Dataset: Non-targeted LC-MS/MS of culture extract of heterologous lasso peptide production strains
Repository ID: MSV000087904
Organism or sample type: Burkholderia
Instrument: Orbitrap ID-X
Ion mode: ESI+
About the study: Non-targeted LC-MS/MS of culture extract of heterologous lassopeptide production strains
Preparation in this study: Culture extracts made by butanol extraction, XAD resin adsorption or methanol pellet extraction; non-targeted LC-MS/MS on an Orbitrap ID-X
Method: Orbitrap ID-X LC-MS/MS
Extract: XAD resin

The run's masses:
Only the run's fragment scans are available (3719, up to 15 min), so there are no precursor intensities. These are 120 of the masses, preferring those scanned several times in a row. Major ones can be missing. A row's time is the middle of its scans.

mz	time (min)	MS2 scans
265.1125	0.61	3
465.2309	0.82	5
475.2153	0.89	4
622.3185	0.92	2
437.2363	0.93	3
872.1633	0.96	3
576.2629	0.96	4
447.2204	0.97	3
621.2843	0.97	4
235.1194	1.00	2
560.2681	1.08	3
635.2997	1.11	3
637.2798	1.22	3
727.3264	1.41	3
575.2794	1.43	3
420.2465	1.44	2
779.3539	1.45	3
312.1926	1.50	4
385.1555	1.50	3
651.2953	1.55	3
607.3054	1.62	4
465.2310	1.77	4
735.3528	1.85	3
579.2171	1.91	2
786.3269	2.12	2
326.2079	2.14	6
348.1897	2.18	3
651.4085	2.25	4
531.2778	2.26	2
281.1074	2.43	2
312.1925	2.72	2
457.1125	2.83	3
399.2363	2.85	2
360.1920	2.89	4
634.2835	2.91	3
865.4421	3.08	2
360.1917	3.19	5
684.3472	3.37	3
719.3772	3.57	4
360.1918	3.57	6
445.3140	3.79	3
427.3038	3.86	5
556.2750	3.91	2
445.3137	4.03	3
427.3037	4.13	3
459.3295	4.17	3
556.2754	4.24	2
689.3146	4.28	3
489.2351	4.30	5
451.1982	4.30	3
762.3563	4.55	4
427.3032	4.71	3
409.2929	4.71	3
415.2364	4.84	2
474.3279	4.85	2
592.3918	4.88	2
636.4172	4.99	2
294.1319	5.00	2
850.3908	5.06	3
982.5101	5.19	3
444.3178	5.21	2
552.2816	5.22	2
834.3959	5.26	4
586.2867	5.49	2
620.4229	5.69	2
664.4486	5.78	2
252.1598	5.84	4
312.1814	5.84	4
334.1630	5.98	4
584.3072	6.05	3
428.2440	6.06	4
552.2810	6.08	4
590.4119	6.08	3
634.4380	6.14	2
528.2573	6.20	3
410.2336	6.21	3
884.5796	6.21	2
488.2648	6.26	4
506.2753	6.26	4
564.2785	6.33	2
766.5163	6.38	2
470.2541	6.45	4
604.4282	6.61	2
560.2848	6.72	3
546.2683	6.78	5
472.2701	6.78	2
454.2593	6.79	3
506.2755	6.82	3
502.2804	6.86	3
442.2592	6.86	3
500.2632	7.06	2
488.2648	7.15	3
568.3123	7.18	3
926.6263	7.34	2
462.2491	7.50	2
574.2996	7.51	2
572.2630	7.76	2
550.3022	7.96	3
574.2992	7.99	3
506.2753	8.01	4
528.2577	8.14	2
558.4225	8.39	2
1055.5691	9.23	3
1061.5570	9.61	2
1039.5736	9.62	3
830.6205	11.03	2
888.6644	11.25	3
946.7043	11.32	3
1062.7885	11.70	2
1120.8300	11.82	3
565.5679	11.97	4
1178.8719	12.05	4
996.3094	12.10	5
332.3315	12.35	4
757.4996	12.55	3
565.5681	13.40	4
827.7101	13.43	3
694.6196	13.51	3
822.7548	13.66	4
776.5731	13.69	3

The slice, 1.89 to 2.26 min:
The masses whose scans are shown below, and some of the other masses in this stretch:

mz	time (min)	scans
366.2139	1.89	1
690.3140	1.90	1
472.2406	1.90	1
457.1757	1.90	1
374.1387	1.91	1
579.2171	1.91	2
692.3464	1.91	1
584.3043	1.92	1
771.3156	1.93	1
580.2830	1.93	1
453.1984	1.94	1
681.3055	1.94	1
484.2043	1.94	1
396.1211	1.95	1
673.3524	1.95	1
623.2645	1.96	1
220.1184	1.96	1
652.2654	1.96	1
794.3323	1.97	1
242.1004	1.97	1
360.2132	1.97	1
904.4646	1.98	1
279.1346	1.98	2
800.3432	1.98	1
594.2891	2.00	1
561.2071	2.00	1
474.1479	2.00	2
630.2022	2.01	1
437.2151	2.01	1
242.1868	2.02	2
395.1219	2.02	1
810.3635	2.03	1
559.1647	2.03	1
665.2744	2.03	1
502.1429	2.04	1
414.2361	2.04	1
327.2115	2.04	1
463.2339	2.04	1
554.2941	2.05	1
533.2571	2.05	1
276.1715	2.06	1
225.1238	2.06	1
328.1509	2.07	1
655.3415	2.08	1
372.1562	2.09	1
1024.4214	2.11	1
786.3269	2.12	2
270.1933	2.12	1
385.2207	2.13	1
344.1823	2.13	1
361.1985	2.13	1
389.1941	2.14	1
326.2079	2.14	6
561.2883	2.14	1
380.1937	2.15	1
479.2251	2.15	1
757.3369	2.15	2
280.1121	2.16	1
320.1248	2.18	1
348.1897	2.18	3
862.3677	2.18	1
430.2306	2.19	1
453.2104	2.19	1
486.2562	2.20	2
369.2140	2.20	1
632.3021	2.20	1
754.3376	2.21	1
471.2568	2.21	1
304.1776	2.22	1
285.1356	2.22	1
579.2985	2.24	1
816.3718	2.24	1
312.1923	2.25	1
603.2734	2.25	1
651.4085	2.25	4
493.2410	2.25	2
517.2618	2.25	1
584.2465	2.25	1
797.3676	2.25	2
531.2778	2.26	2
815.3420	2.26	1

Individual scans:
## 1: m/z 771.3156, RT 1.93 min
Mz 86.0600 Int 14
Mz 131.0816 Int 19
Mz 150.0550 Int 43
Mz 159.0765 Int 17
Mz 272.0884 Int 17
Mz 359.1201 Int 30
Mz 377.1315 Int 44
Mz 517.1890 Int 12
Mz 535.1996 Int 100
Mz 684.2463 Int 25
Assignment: Low-mass fragments fit 159.0765 C6H11N2O3+, 131.0816 C5H11N2O2+, 86.0600 C4H8NO+. No confident formula. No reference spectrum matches.

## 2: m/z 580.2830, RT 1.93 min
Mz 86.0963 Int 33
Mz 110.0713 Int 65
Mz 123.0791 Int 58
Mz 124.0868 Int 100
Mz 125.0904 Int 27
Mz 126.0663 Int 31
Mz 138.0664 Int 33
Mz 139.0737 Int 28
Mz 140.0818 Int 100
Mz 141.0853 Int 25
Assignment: Likely formula C23H41N5O12 ([M+H]+, ion C23H42N5O12+). This scan alone may not settle the call. (p = 0.79).
Peak formulas, by exact mass: 140.0818 = C6H10N3O+; 139.0737 = C6H9N3O+•; 138.0664 = C6H8N3O+; 126.0663 = C5H8N3O+; 124.0868 = C6H10N3+; 123.0791 = C6H9N3+•; 110.0713 = C5H8N3+; 86.0963 = C5H12N+

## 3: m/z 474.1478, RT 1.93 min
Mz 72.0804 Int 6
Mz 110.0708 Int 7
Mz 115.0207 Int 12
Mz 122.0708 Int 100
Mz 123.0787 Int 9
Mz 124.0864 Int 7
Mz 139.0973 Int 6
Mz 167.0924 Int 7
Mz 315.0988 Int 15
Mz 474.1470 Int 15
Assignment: Low-mass fragments fit 139.0973 C6H11N4+, 124.0864 C6H10N3+, 122.0708 C6H8N3+, 110.0708 C5H8N3+, 72.0804 C4H10N+. No confident formula. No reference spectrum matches.

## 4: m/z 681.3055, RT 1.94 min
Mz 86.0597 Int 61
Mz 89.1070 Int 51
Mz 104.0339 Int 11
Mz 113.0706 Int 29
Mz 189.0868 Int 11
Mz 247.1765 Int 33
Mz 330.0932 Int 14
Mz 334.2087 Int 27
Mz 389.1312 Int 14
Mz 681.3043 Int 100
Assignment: Low-mass fragments fit 113.0706 C5H9N2O+, 104.0339 C3H6NO3+, 89.1070 C4H13N2+, 86.0597 C4H8NO+. Ranked ion formulas (unconfirmed): C25H45N8O14+, score 0.13. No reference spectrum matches.

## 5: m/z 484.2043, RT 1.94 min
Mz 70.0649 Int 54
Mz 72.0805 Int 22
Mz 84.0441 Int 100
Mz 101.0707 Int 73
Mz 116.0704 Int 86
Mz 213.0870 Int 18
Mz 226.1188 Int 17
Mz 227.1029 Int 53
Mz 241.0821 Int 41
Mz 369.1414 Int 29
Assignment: Likely formula C20H29N5O9 ([M+H]+, ion C20H30N5O9+). (p = 0.90).
Possible structures for C20H29N5O9 [M+H]+ (probability): NC(=O)CCC(NC(=O)C(CCC(=O)O)NC(=O)C1CCC(=O)N1)C(=O)N1CCCC1C(=O)O (in silico) (12%); not listed (88%)
Peak formulas, by exact mass: 369.1414 = C15H21N4O7+; 241.0821 = C10H13N2O5+; 227.1029 = C10H15N2O4+; 226.1188 = C10H16N3O3+; 213.0870 = C9H13N2O4+; 116.0704 = C5H10NO2+; 101.0707 = C4H9N2O+; 84.0441 = C4H6NO+; 72.0805 = C4H10N+; 70.0649 = C4H8N+

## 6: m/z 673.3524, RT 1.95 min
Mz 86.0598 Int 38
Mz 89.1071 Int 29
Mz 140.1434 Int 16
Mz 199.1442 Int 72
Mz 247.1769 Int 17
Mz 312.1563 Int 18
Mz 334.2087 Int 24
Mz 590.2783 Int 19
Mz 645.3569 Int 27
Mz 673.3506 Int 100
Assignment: Precursor loses CO to 645.3569. Low-mass fragments fit 140.1434 C9H18N+, 89.1071 C4H13N2+, 86.0598 C4H8NO+. Ranked ion formulas (unconfirmed): C27H53N4O15+, score 0.18; C28H57N4O10S2+, score 0.12. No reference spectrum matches.

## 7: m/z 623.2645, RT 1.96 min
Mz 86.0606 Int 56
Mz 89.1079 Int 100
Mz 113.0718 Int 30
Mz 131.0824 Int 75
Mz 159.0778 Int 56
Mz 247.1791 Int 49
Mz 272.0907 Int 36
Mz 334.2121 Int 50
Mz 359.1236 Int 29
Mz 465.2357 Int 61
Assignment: Low-mass fragments fit 89.1079 C4H13N2+, 86.0606 C4H8NO+. No confident formula. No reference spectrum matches.

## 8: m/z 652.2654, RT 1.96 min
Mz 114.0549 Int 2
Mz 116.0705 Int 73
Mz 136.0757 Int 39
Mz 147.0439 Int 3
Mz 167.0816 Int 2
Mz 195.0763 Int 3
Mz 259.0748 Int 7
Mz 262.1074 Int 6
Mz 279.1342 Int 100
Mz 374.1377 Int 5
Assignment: Low-mass fragments fit 136.0757 C8H10NO+, 116.0705 C5H10NO2+. No confident formula. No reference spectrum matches.

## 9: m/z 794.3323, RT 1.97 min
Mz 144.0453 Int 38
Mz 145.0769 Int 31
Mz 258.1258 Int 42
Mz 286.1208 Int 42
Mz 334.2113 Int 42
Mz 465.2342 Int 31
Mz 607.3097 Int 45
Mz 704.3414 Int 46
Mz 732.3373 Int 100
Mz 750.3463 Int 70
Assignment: No confident formula. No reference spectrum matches.

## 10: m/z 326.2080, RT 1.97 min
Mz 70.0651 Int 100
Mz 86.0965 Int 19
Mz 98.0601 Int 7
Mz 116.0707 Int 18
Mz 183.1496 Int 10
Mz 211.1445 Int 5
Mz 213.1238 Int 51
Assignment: Tentatively Ile-Pro-Pro, CCC(C)C(N)C(=O)N1CCCC1C(=O)N1CCCC1C(=O)O or a related isomer (C16H27N3O4, [M+H]+). (p = 0.57). Likely class: Polypeptides.
Peak formulas, by exact mass: 213.1238 = C10H17N2O3+; 211.1445 = C11H19N2O2+; 183.1496 = C10H19N2O+; 116.0707 = C5H10NO2+; 98.0601 = C5H8NO+; 86.0965 = C5H12N+; 70.0651 = C4H8N+

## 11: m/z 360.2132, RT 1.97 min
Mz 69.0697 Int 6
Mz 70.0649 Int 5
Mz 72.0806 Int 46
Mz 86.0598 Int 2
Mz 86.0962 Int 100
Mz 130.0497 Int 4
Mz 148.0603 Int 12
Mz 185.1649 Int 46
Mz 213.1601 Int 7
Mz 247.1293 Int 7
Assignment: Likely formula C16H29N3O6 ([M+H]+, ion C16H30N3O6+). (p = 1.00).
Possible structures for C16H29N3O6 [M+H]+ (probability): Ile-Val-Glu, CCC(C)C(N)C(=O)NC(C(=O)NC(CCC(=O)O)C(=O)O)C(C)C (48%); Leu-Val-Glu, CC(C)CC(N)C(=O)NC(C(=O)NC(CCC(=O)O)C(=O)O)C(C)C (6%); Val-Ile-Glu, CCC(C)C(NC(=O)C(N)C(C)C)C(=O)NC(CCC(=O)O)C(=O)O (4%); not listed (42%)
Peak formulas, by exact mass: 247.1293 = C10H19N2O5+; 213.1601 = C11H21N2O2+; 185.1649 = C10H21N2O+; 148.0603 = C5H10NO4+; 86.0962 = C5H12N+; 72.0806 = C4H10N+; 70.0649 = C4H8N+; 69.0697 = C5H9+

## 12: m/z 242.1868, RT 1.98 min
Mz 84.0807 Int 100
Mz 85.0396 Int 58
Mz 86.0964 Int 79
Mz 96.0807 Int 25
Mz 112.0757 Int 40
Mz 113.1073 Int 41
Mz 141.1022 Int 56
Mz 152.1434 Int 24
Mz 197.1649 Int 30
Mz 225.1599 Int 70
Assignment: Likely formula C12H23N3O2 ([M+H]+, ion C12H24N3O2+). (p = 0.73).
Possible structures for C12H23N3O2 [M+H]+ (probability): 3-(4-aminobutyl)-6-(2-methylpropyl)piperazine-2,5-dione, CC(C)CC1NC(=O)C(CCCCN)NC1=O (34%); 3-(4-aminobutyl)-6-[(2S)-butan-2-yl]piperazine-2,5-dione, CCC(C)C1NC(=O)C(CCCCN)NC1=O (in silico) (12%); not listed (54%)
Peak formulas, by exact mass: 225.1599 = C12H21N2O2+ loss of NH3; 197.1649 = C11H21N2O+ loss of CH3NO; 152.1434 = C10H18N+ loss of C2H6N2O2; 141.1022 = C7H13N2O+; 113.1073 = C6H13N2+; 112.0757 = C6H10NO+; 96.0807 = C6H10N+; 86.0964 = C5H12N+; 85.0396 = C3H5N2O+; 84.0807 = C5H10N+

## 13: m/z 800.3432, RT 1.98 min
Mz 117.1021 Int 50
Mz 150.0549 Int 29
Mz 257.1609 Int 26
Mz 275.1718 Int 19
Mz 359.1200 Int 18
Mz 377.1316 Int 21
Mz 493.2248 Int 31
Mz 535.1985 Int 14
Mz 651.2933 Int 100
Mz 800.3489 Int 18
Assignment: Low-mass fragments fit 117.1021 C5H13N2O+. No confident formula. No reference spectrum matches.

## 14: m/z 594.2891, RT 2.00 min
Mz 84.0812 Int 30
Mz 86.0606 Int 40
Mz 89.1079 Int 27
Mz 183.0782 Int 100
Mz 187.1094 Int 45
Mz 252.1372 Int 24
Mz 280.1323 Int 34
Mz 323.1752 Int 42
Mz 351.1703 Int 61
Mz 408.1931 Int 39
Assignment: Likely formula C26H39N7O9 ([M+H]+, ion C26H40N7O9+). (p = 0.93). Likely class: Polypeptides.
Peak formulas, by exact mass: 408.1931 = C23H26N3O4+; 351.1703 = C21H23N2O3+; 323.1752 = C20H23N2O2+; 252.1372 = C15H16N4+•; 89.1079 = C4H13N2+; 86.0606 = C4H8NO+; 84.0812 = C5H10N+

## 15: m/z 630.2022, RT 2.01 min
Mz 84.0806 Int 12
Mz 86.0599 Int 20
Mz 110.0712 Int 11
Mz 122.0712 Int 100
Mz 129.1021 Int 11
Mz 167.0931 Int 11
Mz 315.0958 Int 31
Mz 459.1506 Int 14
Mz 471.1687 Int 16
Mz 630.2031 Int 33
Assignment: Low-mass fragments fit 167.0931 C7H11N4O+, 129.1021 C6H13N2O+, 122.0712 C6H8N3+, 110.0712 C5H8N3+, 86.0599 C4H8NO+, 84.0806 C5H10N+. No confident formula. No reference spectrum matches.

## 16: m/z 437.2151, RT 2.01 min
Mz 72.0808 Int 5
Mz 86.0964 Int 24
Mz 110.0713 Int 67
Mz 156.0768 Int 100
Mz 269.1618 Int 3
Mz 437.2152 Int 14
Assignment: The ion is C19H29N6O6+. (p = 0.96).
Peak formulas, by exact mass: 437.2152 = precursor; 156.0768 = C6H10N3O2+; 110.0713 = C5H8N3+; 86.0964 = C5H12N+; 72.0808 = C4H10N+

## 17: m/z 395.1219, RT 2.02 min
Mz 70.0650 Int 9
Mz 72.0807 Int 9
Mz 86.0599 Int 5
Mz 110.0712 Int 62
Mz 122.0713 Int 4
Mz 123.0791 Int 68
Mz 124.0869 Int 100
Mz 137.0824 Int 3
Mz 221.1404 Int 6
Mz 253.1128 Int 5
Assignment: Low-mass fragments fit 124.0869 C6H10N3+, 110.0712 C5H8N3+, 72.0807 C4H10N+, 70.0650 C4H8N+. Ranked ion formulas (unconfirmed): C17H23N4O3S2+, score 0.09. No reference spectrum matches.

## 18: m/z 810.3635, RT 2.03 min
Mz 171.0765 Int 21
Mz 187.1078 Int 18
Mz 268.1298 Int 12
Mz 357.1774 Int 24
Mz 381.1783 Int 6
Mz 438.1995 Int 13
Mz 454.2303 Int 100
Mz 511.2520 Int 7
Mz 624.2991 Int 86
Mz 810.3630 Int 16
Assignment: Likely formula C34H51N9O14 ([M+H]+, ion C34H52N9O14+). (p = 0.73).
Possible structures for C34H51N9O14 [M+H]+ (probability): CC(NC(=O)C1CCCN1C(=O)CNC(=O)C1CC(O)CN1C(=O)C1CCCN1C(=O)CNC(=O)C1CC(O)CN1C(=O)C(CCC(=O)O)NC(=O)CN)C(=O)O (in silico) (14%); not listed (86%)
Peak formulas, by exact mass: 810.3630 = precursor; 187.1078 = C8H15N2O3+; 171.0765 = C7H11N2O3+

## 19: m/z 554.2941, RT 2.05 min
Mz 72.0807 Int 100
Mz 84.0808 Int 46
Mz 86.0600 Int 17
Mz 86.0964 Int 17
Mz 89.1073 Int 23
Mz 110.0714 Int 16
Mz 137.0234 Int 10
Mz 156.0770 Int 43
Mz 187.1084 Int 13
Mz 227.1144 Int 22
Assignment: Low-mass fragments fit 156.0770 C6H10N3O2+, 110.0714 C5H8N3+, 89.1073 C4H13N2+, 86.0964 C5H12N+, 86.0600 C4H8NO+, 84.0808 C5H10N+, 72.0807 C4H10N+. No confident formula. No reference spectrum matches.

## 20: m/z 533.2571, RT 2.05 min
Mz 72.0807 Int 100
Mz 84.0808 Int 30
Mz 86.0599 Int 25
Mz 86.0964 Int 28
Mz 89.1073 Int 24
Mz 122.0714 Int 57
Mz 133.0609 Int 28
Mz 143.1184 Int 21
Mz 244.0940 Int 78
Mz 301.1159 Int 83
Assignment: Low-mass fragments fit 143.1184 C7H15N2O+, 122.0714 C6H8N3+, 89.1073 C4H13N2+, 86.0964 C5H12N+, 86.0599 C4H8NO+, 84.0808 C5H10N+, 72.0807 C4H10N+. No confident formula. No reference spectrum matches.

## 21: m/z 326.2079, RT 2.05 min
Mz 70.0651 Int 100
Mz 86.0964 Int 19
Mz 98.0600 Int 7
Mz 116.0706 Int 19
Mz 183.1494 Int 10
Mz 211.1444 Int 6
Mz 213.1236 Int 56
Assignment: The ion is C16H28N3O4+. (p = 1.00).
Peak formulas, by exact mass: 213.1236 = C10H17N2O3+; 211.1444 = C11H19N2O2+; 183.1494 = C10H19N2O+; 116.0706 = C5H10NO2+; 98.0600 = C5H8NO+; 86.0964 = C5H12N+; 70.0651 = C4H8N+

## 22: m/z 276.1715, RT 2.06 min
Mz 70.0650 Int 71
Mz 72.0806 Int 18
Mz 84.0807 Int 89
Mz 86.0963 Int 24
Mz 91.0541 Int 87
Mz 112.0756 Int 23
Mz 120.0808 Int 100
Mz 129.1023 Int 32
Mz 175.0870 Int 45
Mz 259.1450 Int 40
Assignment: Likely formula C15H21N3O2 ([M+H]+, ion C15H22N3O2+). (p = 0.92). Likely class: Carboxylic acids and derivatives.
Possible structures for C15H21N3O2 [M+H]+ (probability): 3-(4-aminobutyl)-6-benzylpiperazine-2,5-dione, NCCCCC1NC(=O)C(Cc2ccccc2)NC1=O (17%); CC(C)(N)CC1NC(=O)C(Cc2ccccc2)NC1=O (in silico) (5%); not listed (78%)
Peak formulas, by exact mass: 259.1450 = C15H19N2O2+ loss of NH3; 175.0870 = C10H11N2O+; 129.1023 = C6H13N2O+; 120.0808 = C8H10N+; 112.0756 = C6H10NO+; 91.0541 = C7H7+; 86.0963 = C5H12N+; 84.0807 = C5H10N+; 72.0806 = C4H10N+; 70.0650 = C4H8N+

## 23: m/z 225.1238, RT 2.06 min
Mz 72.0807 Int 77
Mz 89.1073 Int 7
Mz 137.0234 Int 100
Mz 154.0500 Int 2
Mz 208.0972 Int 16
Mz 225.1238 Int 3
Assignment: Tentatively N-(4-aminobutyl)-2,5-dihydroxybenzamide, NCCCCNC(=O)c1cc(O)ccc1O or a related isomer (C11H16N2O3, [M+H]+). (p = 0.52).
Possible structures for C11H16N2O3 [M+H]+ (probability): N-(4-aminobutyl)-2,5-dihydroxybenzamide, NCCCCNC(=O)c1cc(O)ccc1O (46%); Aminochelin, NCCCCNC(=O)c1cccc(O)c1O (10%); N-(1-aminobutyl)-2,3-dihydroxybenzamide, CCCC(N)NC(=O)c1cccc(O)c1O (7%); not listed (37%)
Peak formulas, by exact mass: 225.1238 = precursor; 208.0972 = C11H14NO3+ loss of NH3; 137.0234 = C7H5O3+ loss of C4H12N2; 89.1073 = C4H13N2+; 72.0807 = C4H10N+

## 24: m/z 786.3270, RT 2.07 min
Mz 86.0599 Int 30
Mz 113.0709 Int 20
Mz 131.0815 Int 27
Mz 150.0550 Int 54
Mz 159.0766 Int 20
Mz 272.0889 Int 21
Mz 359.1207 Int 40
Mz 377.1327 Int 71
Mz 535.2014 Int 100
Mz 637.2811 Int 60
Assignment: Low-mass fragments fit 159.0766 C6H11N2O3+, 131.0815 C5H11N2O2+, 113.0709 C5H9N2O+, 86.0599 C4H8NO+. No confident formula. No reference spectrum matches.

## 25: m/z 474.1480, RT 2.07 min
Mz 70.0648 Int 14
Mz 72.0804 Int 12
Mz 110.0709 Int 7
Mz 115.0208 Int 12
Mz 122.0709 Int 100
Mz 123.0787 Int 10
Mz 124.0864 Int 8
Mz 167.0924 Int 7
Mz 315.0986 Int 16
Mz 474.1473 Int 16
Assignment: Low-mass fragments fit 124.0864 C6H10N3+, 122.0709 C6H8N3+, 110.0709 C5H8N3+, 72.0804 C4H10N+, 70.0648 C4H8N+. No confident formula. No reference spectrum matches.

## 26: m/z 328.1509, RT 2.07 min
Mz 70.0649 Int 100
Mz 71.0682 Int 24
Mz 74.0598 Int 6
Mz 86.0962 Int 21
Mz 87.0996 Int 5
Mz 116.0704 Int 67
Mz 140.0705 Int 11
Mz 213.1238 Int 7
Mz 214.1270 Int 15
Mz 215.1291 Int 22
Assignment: Likely formula C14H21N3O6 ([M+H]+, ion C14H22N3O6+). (p = 0.85).
Possible structures (probability): CC(O)C(NC(=O)C1CCC(=O)N1)C(=O)N1CCCC1C(=O)O as [M+H]+ (in silico) (16%); Glu-Thr-Pro, CC(O)C(NC(=O)C(N)CCC(=O)O)C(=O)N1CCCC1C(=O)O as [M+H-H2O]+ (5%); not listed (79%)
Peak formulas, by exact mass: 213.1238 = C10H17N2O3+; 140.0705 = C7H10NO2+; 116.0704 = C5H10NO2+; 86.0962 = C5H12N+; 74.0598 = C3H8NO+; 70.0649 = C4H8N+

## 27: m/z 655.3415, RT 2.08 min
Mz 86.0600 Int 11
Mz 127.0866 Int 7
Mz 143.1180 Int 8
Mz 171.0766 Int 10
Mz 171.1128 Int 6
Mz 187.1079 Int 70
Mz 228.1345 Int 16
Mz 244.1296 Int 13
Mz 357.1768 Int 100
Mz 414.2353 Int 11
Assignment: Best ion formula, uncertain: C28H47N8O10+. (p = 0.58).
Peak formulas, by exact mass: 228.1345 = C10H18N3O3+; 187.1079 = C8H15N2O3+; 171.1128 = C8H15N2O2+; 171.0766 = C7H11N2O3+; 143.1180 = C7H15N2O+; 127.0866 = C6H11N2O+; 86.0600 = C4H8NO+

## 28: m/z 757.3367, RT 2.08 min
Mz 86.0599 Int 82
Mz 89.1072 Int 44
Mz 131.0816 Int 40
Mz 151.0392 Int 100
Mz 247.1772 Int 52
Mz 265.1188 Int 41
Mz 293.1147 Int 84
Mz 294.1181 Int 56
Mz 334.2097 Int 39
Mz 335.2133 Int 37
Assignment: Low-mass fragments fit 131.0816 C5H11N2O2+, 89.1072 C4H13N2+, 86.0599 C4H8NO+. No confident formula. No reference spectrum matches.

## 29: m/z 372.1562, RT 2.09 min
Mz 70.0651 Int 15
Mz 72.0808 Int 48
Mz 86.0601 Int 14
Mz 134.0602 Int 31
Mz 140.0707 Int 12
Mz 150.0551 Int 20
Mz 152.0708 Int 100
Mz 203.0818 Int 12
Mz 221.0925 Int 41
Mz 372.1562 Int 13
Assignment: Likely formula C19H21N3O5 ([M+H]+, ion C19H22N3O5+). (p = 0.85).
Peak formulas, by exact mass: 372.1562 = precursor; 221.0925 = C11H13N2O3+; 203.0818 = C11H11N2O2+; 152.0708 = C8H10NO2+; 150.0551 = C8H8NO2+; 140.0707 = C7H10NO2+; 134.0602 = C8H8NO+; 86.0601 = C4H8NO+; 72.0808 = C4H10N+; 70.0651 = C4H8N+

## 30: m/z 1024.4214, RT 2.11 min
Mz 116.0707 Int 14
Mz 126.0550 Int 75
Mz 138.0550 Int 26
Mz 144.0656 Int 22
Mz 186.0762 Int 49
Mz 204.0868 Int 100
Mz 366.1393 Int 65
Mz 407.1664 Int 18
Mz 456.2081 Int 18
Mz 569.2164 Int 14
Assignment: Low-mass fragments fit 144.0656 C6H10NO3+, 138.0550 C7H8NO2+, 126.0550 C6H8NO2+, 116.0707 C5H10NO2+. No confident formula. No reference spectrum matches.

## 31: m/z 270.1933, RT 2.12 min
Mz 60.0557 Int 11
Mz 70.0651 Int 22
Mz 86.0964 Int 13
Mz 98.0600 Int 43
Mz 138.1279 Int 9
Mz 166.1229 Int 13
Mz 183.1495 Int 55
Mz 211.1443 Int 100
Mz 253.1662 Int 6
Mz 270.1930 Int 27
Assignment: Likely formula C12H23N5O2 ([M+H]+, ion C12H24N5O2+). (p = 1.00).
Possible structures for C12H23N5O2 [M+H]+ (probability): cyclo(L-Leu-Arg), CC(C)CC1NC(=O)C(CCCNC(=N)N)NC1=O (44%); CCC(C)C1NC(=O)C(CCCNC(=N)N)NC1=O (in silico) (7%); not listed (49%)
Peak formulas, by exact mass: 270.1930 = precursor; 253.1662 = C12H21N4O2+ loss of NH3; 211.1443 = C11H19N2O2+ loss of CH5N3; 183.1495 = C10H19N2O+ loss of C2H5N3O; 166.1229 = C10H16NO+; 138.1279 = C9H16N+; 98.0600 = C5H8NO+; 86.0964 = C5H12N+; 70.0651 = C4H8N+

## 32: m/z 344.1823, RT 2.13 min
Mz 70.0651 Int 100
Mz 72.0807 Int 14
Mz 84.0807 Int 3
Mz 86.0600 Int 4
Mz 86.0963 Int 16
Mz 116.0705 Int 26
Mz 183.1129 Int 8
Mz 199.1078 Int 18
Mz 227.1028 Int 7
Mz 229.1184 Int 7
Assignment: Tentatively Pro-Glu-Val, CC(C)C(NC(=O)C(CCC(=O)O)NC(=O)C1CCCN1)C(=O)O or a related isomer (C15H25N3O6, [M+H]+). (p = 0.53).
Peak formulas, by exact mass: 229.1184 = C10H17N2O4+; 227.1028 = C10H15N2O4+; 199.1078 = C9H15N2O3+; 183.1129 = C9H15N2O2+; 116.0705 = C5H10NO2+; 86.0963 = C5H12N+; 86.0600 = C4H8NO+; 72.0807 = C4H10N+; 70.0651 = C4H8N+

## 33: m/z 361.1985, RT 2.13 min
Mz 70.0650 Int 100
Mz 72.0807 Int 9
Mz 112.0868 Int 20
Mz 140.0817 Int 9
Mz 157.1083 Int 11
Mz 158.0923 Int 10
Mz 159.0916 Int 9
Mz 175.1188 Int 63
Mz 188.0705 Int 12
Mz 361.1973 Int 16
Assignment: Likely formula C17H24N6O3 ([M+H]+, ion C17H25N6O3+). (p = 0.96).
Possible structures for C17H24N6O3 [M+H]+ (probability): N=C(N)NCCCC(N)C(=O)NC(Cc1c[nH]c2ccccc12)C(=O)O (19%); not listed (81%)
Peak formulas, by exact mass: 361.1973 = precursor; 188.0705 = C11H10NO2+; 175.1188 = C6H15N4O2+; 159.0916 = C10H11N2+; 158.0923 = C6H12N3O2+; 157.1083 = C6H13N4O+; 140.0817 = C6H10N3O+; 112.0868 = C5H10N3+; 72.0807 = C4H10N+; 70.0650 = C4H8N+

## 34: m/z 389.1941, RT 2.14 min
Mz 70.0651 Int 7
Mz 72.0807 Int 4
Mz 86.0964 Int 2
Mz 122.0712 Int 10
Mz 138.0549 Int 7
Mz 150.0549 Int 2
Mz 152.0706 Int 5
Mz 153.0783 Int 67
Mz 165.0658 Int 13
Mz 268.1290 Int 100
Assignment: Low-mass fragments fit 152.0706 C8H10NO2+, 138.0549 C7H8NO2+, 122.0712 C6H8N3+, 70.0651 C4H8N+. Ranked ion formulas (unconfirmed): C18H25N6O4+, score 0.27. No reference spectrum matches.

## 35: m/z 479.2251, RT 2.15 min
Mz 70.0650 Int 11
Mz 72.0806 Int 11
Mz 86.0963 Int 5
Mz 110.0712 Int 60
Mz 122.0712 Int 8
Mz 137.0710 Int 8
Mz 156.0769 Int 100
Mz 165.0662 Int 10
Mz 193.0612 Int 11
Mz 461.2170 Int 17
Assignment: Low-mass fragments fit 156.0769 C6H10N3O2+, 137.0710 C7H9N2O+, 122.0712 C6H8N3+, 110.0712 C5H8N3+, 72.0806 C4H10N+, 70.0650 C4H8N+. Ranked ion formulas (unconfirmed): C21H31N6O7+, score 0.16. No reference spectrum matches.

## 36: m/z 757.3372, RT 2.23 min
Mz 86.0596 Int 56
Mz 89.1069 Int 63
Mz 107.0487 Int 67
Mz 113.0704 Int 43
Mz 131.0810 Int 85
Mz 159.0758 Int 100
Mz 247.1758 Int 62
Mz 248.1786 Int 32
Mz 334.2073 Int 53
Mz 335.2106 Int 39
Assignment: Low-mass fragments fit 159.0758 C6H11N2O3+, 131.0810 C5H11N2O2+, 113.0704 C5H9N2O+, 89.1069 C4H13N2+, 86.0596 C4H8NO+. No confident formula. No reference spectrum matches.

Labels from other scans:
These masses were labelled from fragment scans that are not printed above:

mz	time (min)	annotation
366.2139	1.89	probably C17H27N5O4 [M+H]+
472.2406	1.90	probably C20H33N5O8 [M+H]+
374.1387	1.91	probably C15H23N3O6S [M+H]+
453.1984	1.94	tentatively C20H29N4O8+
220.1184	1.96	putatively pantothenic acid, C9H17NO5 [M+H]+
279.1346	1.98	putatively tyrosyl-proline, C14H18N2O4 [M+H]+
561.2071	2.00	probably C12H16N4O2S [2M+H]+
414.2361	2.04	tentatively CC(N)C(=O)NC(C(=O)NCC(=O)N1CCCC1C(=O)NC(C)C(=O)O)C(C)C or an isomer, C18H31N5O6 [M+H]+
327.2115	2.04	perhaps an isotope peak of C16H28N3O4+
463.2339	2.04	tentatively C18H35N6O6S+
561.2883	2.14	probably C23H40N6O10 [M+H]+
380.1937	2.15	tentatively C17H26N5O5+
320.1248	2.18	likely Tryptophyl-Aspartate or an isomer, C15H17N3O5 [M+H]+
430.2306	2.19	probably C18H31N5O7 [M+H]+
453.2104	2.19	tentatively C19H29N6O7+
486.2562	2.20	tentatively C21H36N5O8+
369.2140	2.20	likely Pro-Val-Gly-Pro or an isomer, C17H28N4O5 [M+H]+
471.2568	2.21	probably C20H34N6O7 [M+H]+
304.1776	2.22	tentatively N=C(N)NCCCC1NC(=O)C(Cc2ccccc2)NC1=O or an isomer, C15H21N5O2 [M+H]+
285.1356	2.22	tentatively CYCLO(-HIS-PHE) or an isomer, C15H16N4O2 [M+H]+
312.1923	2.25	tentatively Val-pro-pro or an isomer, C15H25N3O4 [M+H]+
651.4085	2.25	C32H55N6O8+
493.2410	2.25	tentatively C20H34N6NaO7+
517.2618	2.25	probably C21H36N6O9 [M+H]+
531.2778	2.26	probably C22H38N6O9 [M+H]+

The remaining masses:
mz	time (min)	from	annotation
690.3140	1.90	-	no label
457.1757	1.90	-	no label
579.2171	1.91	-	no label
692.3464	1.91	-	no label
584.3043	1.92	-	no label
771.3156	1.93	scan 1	no label
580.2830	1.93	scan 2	probably C23H41N5O12 [M+H]+
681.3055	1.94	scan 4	no label
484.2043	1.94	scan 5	probably C20H29N5O9 [M+H]+
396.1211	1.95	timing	probably [M+Na]+ of the molecule that gives 374.1387 (C15H23N3O6S)
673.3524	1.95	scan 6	no label
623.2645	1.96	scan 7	no label
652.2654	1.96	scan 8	no label
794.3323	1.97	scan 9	no label
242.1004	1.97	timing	probably [M+Na]+ of the molecule that gives 220.1184 (putatively pantothenic acid)
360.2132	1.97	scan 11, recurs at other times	probably C16H29N3O6 [M+H]+ (perhaps background, or a peak's tail)
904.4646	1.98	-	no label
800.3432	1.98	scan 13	no label
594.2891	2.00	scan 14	probably C26H39N7O9 [M+H]+
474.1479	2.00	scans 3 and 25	no label
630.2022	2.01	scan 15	no label
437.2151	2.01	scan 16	C19H29N6O6+
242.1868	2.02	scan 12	probably C12H23N3O2 [M+H]+
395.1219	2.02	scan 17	no label
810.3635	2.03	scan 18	probably C34H51N9O14 [M+H]+
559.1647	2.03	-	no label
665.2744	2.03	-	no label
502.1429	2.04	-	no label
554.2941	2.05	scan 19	no label
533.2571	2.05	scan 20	no label
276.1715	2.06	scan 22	probably C15H21N3O2 [M+H]+
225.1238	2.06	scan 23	tentatively N-(4-aminobutyl)-2,5-dihydroxybenzamide or an isomer, C11H16N2O3 [M+H]+
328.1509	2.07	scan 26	probably C14H21N3O6 [M+H]+
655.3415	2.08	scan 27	tentatively C28H47N8O10+
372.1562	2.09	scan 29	probably C19H21N3O5 [M+H]+
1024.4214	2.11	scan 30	no label
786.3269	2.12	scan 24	no label
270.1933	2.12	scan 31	probably C12H23N5O2 [M+H]+
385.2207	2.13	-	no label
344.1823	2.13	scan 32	tentatively Pro-Glu-Val or an isomer, C15H25N3O6 [M+H]+
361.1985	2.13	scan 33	probably C17H24N6O3 [M+H]+
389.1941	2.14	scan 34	no label
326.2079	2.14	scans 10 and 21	tentatively Ile-Pro-Pro or an isomer, C16H27N3O4 [M+H]+
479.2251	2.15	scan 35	no label
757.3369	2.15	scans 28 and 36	no label
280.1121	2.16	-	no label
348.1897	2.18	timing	probably [M+Na]+ of the molecule that gives 326.2079 (tentatively Ile-Pro-Pro or an isomer)
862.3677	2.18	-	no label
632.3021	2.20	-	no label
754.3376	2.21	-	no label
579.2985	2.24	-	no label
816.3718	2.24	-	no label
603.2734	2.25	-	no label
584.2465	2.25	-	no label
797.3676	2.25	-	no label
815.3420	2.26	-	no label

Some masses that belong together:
- At 1.91 min, 2 masses probably come from one molecule, C15H23N3O6S: 374.1387 [M+H]+ and 396.1211 [M+Na]+.
- At 1.96 min, 2 masses probably come from one molecule, putatively pantothenic acid (C9H17NO5): 220.1184 [M+H]+ and 242.1004 [M+Na]+.
- At 2.14 min, 2 masses probably come from one molecule, tentatively Ile-Pro-Pro or an isomer (C16H27N3O4): 326.2079 [M+H]+ and 348.1897 [M+Na]+.